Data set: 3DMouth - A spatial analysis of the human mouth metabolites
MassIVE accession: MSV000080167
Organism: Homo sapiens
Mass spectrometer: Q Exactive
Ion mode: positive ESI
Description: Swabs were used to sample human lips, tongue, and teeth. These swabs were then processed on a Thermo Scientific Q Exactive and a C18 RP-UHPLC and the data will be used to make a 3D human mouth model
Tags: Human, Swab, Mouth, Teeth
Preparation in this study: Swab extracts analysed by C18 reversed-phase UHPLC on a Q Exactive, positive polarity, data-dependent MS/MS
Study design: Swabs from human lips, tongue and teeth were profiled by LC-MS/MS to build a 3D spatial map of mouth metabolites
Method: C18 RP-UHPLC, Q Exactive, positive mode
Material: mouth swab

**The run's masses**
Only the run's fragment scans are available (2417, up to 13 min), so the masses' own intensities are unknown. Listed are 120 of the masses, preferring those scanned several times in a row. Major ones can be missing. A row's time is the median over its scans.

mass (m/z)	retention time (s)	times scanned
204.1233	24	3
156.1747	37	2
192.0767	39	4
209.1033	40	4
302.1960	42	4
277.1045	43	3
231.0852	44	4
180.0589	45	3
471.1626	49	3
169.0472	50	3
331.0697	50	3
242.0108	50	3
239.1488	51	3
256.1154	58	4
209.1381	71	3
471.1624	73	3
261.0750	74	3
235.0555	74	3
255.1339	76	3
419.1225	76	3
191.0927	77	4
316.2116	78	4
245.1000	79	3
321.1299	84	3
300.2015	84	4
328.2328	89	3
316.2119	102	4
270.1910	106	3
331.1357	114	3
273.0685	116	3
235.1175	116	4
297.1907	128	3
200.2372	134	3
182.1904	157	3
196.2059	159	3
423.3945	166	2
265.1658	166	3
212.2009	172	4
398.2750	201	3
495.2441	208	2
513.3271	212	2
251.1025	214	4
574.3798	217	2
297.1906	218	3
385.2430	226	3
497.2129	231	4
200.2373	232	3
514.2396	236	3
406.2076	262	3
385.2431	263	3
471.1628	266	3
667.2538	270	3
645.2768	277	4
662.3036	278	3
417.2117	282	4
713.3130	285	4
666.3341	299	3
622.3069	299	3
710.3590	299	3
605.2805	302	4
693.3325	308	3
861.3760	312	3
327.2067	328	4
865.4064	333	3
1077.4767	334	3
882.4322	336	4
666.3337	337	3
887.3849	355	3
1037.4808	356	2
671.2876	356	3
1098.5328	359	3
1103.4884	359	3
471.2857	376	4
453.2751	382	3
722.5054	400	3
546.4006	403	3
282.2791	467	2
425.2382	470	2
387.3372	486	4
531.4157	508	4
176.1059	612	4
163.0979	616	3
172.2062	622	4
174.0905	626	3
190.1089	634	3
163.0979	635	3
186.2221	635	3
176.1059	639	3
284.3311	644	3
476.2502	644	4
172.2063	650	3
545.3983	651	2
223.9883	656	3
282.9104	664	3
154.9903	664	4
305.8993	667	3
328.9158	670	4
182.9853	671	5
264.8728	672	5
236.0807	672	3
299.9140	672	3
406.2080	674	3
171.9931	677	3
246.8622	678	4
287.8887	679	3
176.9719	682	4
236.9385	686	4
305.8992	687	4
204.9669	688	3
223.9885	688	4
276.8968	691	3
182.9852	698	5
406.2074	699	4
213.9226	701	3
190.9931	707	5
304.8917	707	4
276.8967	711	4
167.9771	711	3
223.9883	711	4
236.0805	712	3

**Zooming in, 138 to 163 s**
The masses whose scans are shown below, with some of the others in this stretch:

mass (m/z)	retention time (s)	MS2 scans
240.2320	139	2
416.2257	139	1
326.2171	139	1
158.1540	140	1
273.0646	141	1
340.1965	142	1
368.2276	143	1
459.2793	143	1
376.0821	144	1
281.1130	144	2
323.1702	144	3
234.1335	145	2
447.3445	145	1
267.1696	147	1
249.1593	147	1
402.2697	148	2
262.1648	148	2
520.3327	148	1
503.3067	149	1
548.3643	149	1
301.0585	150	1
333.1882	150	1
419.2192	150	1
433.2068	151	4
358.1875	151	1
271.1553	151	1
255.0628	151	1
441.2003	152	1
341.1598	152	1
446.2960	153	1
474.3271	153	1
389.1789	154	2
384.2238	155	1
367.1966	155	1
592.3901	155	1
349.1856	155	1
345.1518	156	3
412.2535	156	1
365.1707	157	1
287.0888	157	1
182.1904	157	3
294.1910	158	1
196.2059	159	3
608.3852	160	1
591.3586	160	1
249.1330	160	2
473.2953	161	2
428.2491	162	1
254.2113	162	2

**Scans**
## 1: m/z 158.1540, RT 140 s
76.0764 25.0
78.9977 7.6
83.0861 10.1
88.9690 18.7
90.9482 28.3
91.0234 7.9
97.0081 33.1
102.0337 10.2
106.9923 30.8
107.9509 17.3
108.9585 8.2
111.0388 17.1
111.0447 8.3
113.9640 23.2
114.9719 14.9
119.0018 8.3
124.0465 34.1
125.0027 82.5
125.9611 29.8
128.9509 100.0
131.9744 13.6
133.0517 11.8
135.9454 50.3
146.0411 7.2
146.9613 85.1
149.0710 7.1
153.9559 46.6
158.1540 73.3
Ion C9H20NO+, likely [M+H]+ of C9H19NO; structure open. Some main peaks are unassigned, so the spectrum may be mixed.

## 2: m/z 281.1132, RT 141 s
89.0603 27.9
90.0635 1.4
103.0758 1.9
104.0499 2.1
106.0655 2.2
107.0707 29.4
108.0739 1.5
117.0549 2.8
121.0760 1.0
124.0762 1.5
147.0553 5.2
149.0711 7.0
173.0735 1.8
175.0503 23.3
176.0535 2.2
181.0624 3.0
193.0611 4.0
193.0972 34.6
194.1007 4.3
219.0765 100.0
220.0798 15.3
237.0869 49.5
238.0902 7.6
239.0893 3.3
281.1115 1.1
Ion formula probably C13H17N2O5+. This ion alone may not settle the call.
Peak formulas, by exact mass:
281.1115: precursor
237.0869: C11H13N2O4+ loss of C2H4O
219.0765: C11H11N2O3+ loss of C2H6O2
193.0972: C10H13N2O2+ loss of C3H4O3
175.0503: C9H7N2O2+ loss of C4H10O3
149.0711: C8H9N2O+ loss of C5H8O4
147.0553: C8H7N2O+ loss of C5H10O4
107.0707: C4H11O3+ loss of C9H6N2O2
89.0603: C4H9O2+ loss of C9H8N2O3

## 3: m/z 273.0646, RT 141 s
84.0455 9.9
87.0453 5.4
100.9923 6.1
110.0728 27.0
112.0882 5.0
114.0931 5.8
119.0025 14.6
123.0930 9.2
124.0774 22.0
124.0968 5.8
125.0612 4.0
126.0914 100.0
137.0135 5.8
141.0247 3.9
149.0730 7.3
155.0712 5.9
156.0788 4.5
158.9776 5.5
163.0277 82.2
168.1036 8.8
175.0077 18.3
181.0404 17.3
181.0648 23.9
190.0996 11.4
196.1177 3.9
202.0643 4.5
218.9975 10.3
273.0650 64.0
By mass alone: 123.0930 C7H11N2+, 84.0455 C4H6NO+. No formula scored well. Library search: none.

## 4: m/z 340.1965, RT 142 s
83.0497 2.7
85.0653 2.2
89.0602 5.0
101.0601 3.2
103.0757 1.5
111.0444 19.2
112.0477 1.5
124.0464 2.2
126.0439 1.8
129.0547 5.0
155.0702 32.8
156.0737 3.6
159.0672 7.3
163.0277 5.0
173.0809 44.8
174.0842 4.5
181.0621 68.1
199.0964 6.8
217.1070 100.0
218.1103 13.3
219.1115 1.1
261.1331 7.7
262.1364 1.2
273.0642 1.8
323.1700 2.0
Ion C14H30NO8+, likely [M+NH4]+ of C14H26O8; structure open. Some main peaks are unassigned, so the spectrum may be mixed.

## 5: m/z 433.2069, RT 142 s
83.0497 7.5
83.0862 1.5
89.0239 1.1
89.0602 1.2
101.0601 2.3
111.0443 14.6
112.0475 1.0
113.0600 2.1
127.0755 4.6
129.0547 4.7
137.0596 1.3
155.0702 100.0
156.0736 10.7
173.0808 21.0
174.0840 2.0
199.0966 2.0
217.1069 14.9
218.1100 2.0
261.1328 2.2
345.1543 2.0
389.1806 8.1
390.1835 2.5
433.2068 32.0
Tentatively 1,4,7,14,17,20-hexaoxacyclohexacosane-8,13,21,26-tetrone, O=C1CCCCC(=O)OCCOCCOC(=O)CCCCC(=O)OCCOCCO1 (C20H32O10, [M+H]+). Class: Carboxylic acids and derivatives.
Ranked candidates for C20H32O10 [M+H]+:
0.67 1,4,7,14,17,20-hexaoxacyclohexacosane-8,13,21,26-tetrone, O=C1CCCCC(=O)OCCOCCOC(=O)CCCCC(=O)OCCOCCO1
0.33 something else
Peak formulas, by exact mass:
433.2068: precursor
389.1806: C18H29O9+ loss of C2H4O
217.1069: C10H17O5+
129.0547: C6H9O3+
127.0755: C7H11O2+
111.0443: C6H7O2+
83.0497: C5H7O+

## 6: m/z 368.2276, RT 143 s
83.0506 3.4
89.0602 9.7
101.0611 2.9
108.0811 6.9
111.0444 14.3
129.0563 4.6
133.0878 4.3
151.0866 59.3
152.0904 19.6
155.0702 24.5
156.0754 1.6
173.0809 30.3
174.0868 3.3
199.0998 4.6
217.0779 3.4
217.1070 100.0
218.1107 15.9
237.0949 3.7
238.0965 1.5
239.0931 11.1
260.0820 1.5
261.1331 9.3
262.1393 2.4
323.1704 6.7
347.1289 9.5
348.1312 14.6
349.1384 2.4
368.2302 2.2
By mass alone: 108.0811 C7H10N+, 89.0602 C4H9O2+. No formula scored well. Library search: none.

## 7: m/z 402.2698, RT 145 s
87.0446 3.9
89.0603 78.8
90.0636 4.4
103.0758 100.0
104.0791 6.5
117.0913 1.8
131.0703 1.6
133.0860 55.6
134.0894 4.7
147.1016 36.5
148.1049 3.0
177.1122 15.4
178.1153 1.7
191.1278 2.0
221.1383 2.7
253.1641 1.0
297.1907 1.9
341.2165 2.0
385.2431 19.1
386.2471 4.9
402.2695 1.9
Likely COCCOCCOCCOCCOCCOCCOCCOCCO (C17H36O9, [M+NH4]+). Class: Organooxygen compounds.
Ranked candidates for C17H36O9 [M+NH4]+:
0.77 COCCOCCOCCOCCOCCOCCOCCOCCO
0.23 something else
Peak formulas, by exact mass:
402.2695: precursor
385.2431: C17H37O9+ loss of NH3
177.1122: C8H17O4+
147.1016: C7H15O3+ (piece *CCOCCOCCOC)
103.0758: C5H11O2+ (piece *CCOCCOC)
89.0603: C4H9O2+

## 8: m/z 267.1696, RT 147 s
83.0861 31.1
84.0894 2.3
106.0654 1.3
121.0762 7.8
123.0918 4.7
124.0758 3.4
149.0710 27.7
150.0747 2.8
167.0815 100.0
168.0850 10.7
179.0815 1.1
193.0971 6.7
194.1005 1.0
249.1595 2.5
Ion formula probably C14H23N2O3+.
Peak formulas, by exact mass:
193.0971: C10H13N2O2+ loss of C4H10O
167.0815: C8H11N2O2+ loss of C6H12O
149.0710: C8H9N2O+ loss of C6H14O2
123.0918: C7H11N2+ loss of C7H12O3
121.0762: C7H9N2+ loss of C7H14O3
83.0861: C6H11+ loss of C8H12N2O3

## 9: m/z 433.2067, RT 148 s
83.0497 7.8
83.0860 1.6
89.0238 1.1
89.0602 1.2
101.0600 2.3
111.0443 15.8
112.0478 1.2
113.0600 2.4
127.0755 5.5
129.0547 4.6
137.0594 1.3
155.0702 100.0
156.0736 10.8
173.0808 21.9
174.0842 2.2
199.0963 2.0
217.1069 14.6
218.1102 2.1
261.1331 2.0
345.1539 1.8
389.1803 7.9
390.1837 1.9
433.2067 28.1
Tentatively 1,4,7,14,17,20-hexaoxacyclohexacosane-8,13,21,26-tetrone, O=C1CCCCC(=O)OCCOCCOC(=O)CCCCC(=O)OCCOCCO1 (C20H32O10, [M+H]+). Class: Carboxylic acids and derivatives.
Ranked candidates for C20H32O10 [M+H]+:
0.67 1,4,7,14,17,20-hexaoxacyclohexacosane-8,13,21,26-tetrone, O=C1CCCCC(=O)OCCOCCOC(=O)CCCCC(=O)OCCOCCO1
0.33 something else
Peak formulas, by exact mass:
433.2067: precursor
389.1803: C18H29O9+ loss of C2H4O
217.1069: C10H17O5+
129.0547: C6H9O3+
127.0755: C7H11O2+
111.0443: C6H7O2+
83.0497: C5H7O+

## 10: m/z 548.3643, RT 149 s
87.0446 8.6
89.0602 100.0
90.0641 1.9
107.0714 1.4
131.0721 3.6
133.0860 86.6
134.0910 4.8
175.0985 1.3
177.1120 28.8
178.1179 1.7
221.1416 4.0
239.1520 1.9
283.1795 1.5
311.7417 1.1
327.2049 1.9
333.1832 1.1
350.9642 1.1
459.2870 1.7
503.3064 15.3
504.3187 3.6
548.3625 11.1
Ion C24H54NO12+, likely [M+NH4]+ of C24H50O12; structure open. Class: Organooxygen compounds.
Ranked candidates for C24H50O12 [M+NH4]+:
0.13 CCOCCOCCOCCOCCOCCOCCOCCOCCOCCOCCOCCO (in silico)
0.87 something else
Peak formulas, by exact mass:
548.3625: precursor
503.3064: C22H47O12+ loss of C2H7N
177.1120: C8H17O4+
89.0602: C4H9O2+
87.0446: C4H7O2+

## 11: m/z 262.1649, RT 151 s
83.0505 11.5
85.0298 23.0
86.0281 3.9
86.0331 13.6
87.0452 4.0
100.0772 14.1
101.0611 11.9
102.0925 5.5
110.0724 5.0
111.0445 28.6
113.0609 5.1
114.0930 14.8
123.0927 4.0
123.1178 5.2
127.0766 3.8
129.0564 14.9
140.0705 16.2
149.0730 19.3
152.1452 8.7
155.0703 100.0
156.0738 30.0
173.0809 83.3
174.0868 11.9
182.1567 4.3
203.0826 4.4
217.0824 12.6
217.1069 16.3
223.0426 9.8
Ion formula probably C12H24NO5+. A better scan would help confirm this.

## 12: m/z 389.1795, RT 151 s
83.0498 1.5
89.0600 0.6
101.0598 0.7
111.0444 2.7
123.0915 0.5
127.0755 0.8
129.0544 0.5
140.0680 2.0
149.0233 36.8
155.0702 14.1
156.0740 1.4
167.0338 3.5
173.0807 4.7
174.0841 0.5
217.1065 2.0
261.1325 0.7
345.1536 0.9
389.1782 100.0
Ion C16H30NaO9+, likely [M+Na]+ of C16H30O9; structure open. This ion alone may not settle the call.
Peak formulas, by exact mass:
389.1782: precursor
167.0338: C8H7O4+
149.0233: C8H5O3+
111.0444: C6H7O2+
83.0498: C5H7O+

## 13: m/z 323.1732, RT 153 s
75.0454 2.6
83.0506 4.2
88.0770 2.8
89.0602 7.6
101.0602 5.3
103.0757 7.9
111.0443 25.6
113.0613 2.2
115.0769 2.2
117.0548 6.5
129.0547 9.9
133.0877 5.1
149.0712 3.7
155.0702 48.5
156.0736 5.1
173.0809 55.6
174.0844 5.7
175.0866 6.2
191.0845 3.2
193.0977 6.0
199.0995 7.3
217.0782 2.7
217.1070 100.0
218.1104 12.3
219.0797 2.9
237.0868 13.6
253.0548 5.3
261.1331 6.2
By mass alone: 117.0548 C5H9O3+, 101.0602 C5H9O2+, 89.0602 C4H9O2+. No formula scored well. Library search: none.

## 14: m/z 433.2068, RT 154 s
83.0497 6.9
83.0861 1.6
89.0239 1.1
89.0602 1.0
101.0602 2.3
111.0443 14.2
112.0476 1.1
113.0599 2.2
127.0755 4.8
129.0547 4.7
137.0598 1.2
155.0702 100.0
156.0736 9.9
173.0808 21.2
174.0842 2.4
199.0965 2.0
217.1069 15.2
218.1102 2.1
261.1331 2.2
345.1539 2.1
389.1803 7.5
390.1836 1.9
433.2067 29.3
Tentatively 1,4,7,14,17,20-hexaoxacyclohexacosane-8,13,21,26-tetrone, O=C1CCCCC(=O)OCCOCCOC(=O)CCCCC(=O)OCCOCCO1 (C20H32O10, [M+H]+). Class: Carboxylic acids and derivatives.
Ranked candidates for C20H32O10 [M+H]+:
0.67 1,4,7,14,17,20-hexaoxacyclohexacosane-8,13,21,26-tetrone, O=C1CCCCC(=O)OCCOCCOC(=O)CCCCC(=O)OCCOCCO1
0.33 something else
Peak formulas, by exact mass:
433.2067: precursor
389.1803: C18H29O9+ loss of C2H4O
217.1069: C10H17O5+
129.0547: C6H9O3+
127.0755: C7H11O2+
111.0443: C6H7O2+
83.0497: C5H7O+

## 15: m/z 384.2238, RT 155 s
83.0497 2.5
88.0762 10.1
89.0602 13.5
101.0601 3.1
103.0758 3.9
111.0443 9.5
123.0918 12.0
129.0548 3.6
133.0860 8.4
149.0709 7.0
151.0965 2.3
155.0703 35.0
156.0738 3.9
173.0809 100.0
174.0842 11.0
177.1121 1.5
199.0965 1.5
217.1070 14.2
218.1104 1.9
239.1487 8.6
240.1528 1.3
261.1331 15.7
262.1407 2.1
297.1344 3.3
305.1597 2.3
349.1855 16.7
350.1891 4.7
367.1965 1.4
Tentatively O=C(O)CCCCC(=O)OCCOCCOCCOCCOCCO (C16H30O9, [M+NH4]+).
Ranked candidates for C16H30O9 [M+NH4]+:
0.51 O=C(O)CCCCC(=O)OCCOCCOCCOCCOCCO
0.49 something else
Peak formulas, by exact mass:
349.1855: C16H29O8+ loss of H2O + NH3
239.1487: C10H23O6+ loss of C6H11NO3
111.0443: C6H7O2+
89.0602: C4H9O2+

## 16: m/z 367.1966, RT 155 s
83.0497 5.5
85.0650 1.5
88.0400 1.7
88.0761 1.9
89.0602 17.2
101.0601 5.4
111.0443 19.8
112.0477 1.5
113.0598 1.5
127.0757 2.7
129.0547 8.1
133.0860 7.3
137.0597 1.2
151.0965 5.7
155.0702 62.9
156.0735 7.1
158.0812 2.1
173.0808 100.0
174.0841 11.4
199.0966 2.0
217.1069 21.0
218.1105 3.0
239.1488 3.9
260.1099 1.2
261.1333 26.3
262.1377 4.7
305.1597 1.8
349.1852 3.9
Comes out with scan 15, and the two masses fit one molecule, C16H30O9, as [M+NH4]+ there and [M+H]+ here. So this ion is probably C16H31O9+.
Ranked candidates for C16H30O9 [M+H]+:
0.16 O=C(O)CCCCC(=O)OCCOCCOCCOCCOCCO
0.06 O=C(CCCCC(=O)OCCOCCOCCO)OCCOCCO (in silico)
0.78 something else
Peak formulas, by exact mass:
261.1333: C12H21O6+ loss of C4H10O3
217.1069: C10H17O5+ loss of C6H14O4
151.0965: C6H15O4+
129.0547: C6H9O3+
111.0443: C6H7O2+
101.0601: C5H9O2+
89.0602: C4H9O2+
83.0497: C5H7O+

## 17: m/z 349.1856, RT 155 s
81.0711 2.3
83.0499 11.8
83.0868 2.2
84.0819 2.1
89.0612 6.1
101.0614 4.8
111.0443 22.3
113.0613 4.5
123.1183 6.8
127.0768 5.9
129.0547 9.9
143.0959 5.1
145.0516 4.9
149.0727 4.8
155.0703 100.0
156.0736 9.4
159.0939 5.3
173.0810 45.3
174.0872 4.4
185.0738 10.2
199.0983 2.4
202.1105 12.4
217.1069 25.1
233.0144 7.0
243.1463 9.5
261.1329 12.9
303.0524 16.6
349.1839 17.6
Comes out with scan 15, and together they fit one molecule, C16H30O9, as [M+NH4]+ there and [M+H-H2O]+ here. The ion is then C16H29O8+.
Peak formulas, by exact mass:
349.1839: precursor
261.1329: C12H21O6+ loss of C4H8O2
217.1069: C10H17O5+ loss of C6H12O3
129.0547: C6H9O3+
111.0443: C6H7O2+
83.0499: C5H7O+

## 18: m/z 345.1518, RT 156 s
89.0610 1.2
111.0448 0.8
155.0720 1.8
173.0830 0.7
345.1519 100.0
Ion formula probably C14H26NaO8+.

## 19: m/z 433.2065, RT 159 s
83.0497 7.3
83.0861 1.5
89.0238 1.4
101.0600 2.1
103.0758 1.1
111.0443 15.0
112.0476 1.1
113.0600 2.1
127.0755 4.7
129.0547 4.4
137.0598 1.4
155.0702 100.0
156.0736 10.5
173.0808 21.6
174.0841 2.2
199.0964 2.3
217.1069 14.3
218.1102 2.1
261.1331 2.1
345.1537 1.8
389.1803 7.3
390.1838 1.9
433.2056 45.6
Ion C18H34NaO10+, likely [M+Na]+ of C18H34O10; structure open. This ion alone may not settle the call.
Peak formulas, by exact mass:
433.2056: precursor
217.1069: C10H17O5+
129.0547: C6H9O3+
127.0755: C7H11O2+
111.0443: C6H7O2+
83.0497: C5H7O+

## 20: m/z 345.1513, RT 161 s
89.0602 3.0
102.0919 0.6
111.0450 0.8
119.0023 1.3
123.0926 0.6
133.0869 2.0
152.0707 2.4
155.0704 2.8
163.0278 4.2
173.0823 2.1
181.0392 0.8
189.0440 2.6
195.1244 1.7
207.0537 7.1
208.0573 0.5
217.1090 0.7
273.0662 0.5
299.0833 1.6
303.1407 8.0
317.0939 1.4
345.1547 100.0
Ion formula probably C14H26NaO8+. A better scan would help confirm this.

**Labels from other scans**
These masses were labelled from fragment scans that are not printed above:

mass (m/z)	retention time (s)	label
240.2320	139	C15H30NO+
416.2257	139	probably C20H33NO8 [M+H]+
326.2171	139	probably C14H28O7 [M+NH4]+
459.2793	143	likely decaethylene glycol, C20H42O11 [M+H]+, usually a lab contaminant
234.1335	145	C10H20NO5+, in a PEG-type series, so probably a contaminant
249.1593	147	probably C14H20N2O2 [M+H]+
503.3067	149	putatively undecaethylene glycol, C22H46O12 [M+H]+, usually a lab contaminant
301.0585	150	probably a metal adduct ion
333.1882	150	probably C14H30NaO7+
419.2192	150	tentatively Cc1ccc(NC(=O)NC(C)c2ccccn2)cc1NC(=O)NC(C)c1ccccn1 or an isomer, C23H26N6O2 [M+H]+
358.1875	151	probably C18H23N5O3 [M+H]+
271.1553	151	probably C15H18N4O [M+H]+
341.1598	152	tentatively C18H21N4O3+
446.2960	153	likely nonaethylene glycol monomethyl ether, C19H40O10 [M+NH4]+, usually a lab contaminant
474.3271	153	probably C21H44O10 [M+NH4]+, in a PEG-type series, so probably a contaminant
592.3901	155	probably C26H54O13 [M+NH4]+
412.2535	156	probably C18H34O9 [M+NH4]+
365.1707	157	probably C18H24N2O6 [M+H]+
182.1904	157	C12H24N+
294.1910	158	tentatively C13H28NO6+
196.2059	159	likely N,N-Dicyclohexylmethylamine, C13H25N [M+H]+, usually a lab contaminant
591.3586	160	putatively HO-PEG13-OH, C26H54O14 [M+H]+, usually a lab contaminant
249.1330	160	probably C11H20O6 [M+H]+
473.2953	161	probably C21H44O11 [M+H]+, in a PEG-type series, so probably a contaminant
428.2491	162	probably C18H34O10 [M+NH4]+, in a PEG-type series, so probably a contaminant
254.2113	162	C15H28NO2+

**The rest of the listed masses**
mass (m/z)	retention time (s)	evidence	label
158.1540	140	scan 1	probably C9H19NO [M+H]+ (the spectrum may be mixed)
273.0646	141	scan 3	unlabelled
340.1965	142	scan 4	probably C14H26O8 [M+NH4]+ (the spectrum may be mixed), in a PEG-type series, so probably a contaminant
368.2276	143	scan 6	unlabelled
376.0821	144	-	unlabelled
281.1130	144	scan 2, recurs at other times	tentatively C13H17N2O5+ (perhaps background, or a peak's tail)
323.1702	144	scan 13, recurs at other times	unlabelled (perhaps background, or a peak's tail)
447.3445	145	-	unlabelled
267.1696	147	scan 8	tentatively C14H23N2O3+
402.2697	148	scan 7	likely COCCOCCOCCOCCOCCOCCOCCOCCO, C17H36O9 [M+NH4]+, usually a lab contaminant
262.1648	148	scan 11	tentatively C12H24NO5+
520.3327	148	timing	probably [M+NH4]+ of the molecule that gives 503.3067 (putatively undecaethylene glycol), usually a lab contaminant
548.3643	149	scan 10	probably C24H50O12 [M+NH4]+
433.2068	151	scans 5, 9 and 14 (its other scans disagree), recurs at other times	tentatively 1,4,7,14,17,20-hexaoxacyclohexacosane-8,13,21,26-tetrone, C20H32O10 [M+H]+, usually a lab contaminant (perhaps background, or a peak's tail)
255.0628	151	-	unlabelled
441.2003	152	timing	probably [M+Na]+ of the molecule that gives 419.2192 (C23H26N6O2)
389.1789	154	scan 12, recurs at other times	probably C16H30O9 [M+Na]+ (perhaps background, or a peak's tail)
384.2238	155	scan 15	tentatively O=C(O)CCCCC(=O)OCCOCCOCCOCCOCCO, C16H30O9 [M+NH4]+, usually a lab contaminant
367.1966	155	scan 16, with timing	probably [M+H]+ of the molecule that gives 384.2238 (tentatively O=C(O)CCCCC(=O)OCCOCCOCCOCCOCCO), usually a lab contaminant
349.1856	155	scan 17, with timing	probably [M+H-H2O]+ of the molecule that gives 384.2238 (tentatively O=C(O)CCCCC(=O)OCCOCCOCCOCCOCCO), usually a lab contaminant
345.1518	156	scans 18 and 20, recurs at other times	tentatively C14H26NaO8+ (perhaps background, or a peak's tail)
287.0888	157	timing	probably [M+K]+ of the molecule that gives 249.1330 (C11H20O6)
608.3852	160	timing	probably [M+NH4]+ of the molecule that gives 591.3586 (putatively HO-PEG13-OH), usually a lab contaminant

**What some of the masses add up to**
- At 149 s, 2 masses probably come from one molecule, putatively undecaethylene glycol (C22H46O12), usually a lab contaminant: 503.3067 [M+H]+ and 520.3327 [M+NH4]+.
- At 150 s, 2 masses probably come from one molecule, tentatively Cc1ccc(NC(=O)NC(C)c2ccccn2)cc1NC(=O)NC(C)c1ccccn1 or an isomer (C23H26N6O2): 419.2192 [M+H]+ and 441.2003 [M+Na]+.
- At 155 s, 3 masses probably come from one molecule, tentatively O=C(O)CCCCC(=O)OCCOCCOCCOCCOCCO (C16H30O9), usually a lab contaminant: 384.2238 [M+NH4]+, 367.1966 [M+H]+ and 349.1856 [M+H-H2O]+.
- At 160 s, 2 masses probably come from one molecule, putatively HO-PEG13-OH (C26H54O14), usually a lab contaminant: 591.3586 [M+H]+ and 608.3852 [M+NH4]+.
- At 160 s, 2 masses probably come from one molecule, C11H20O6: 249.1330 [M+H]+ and 287.0888 [M+K]+.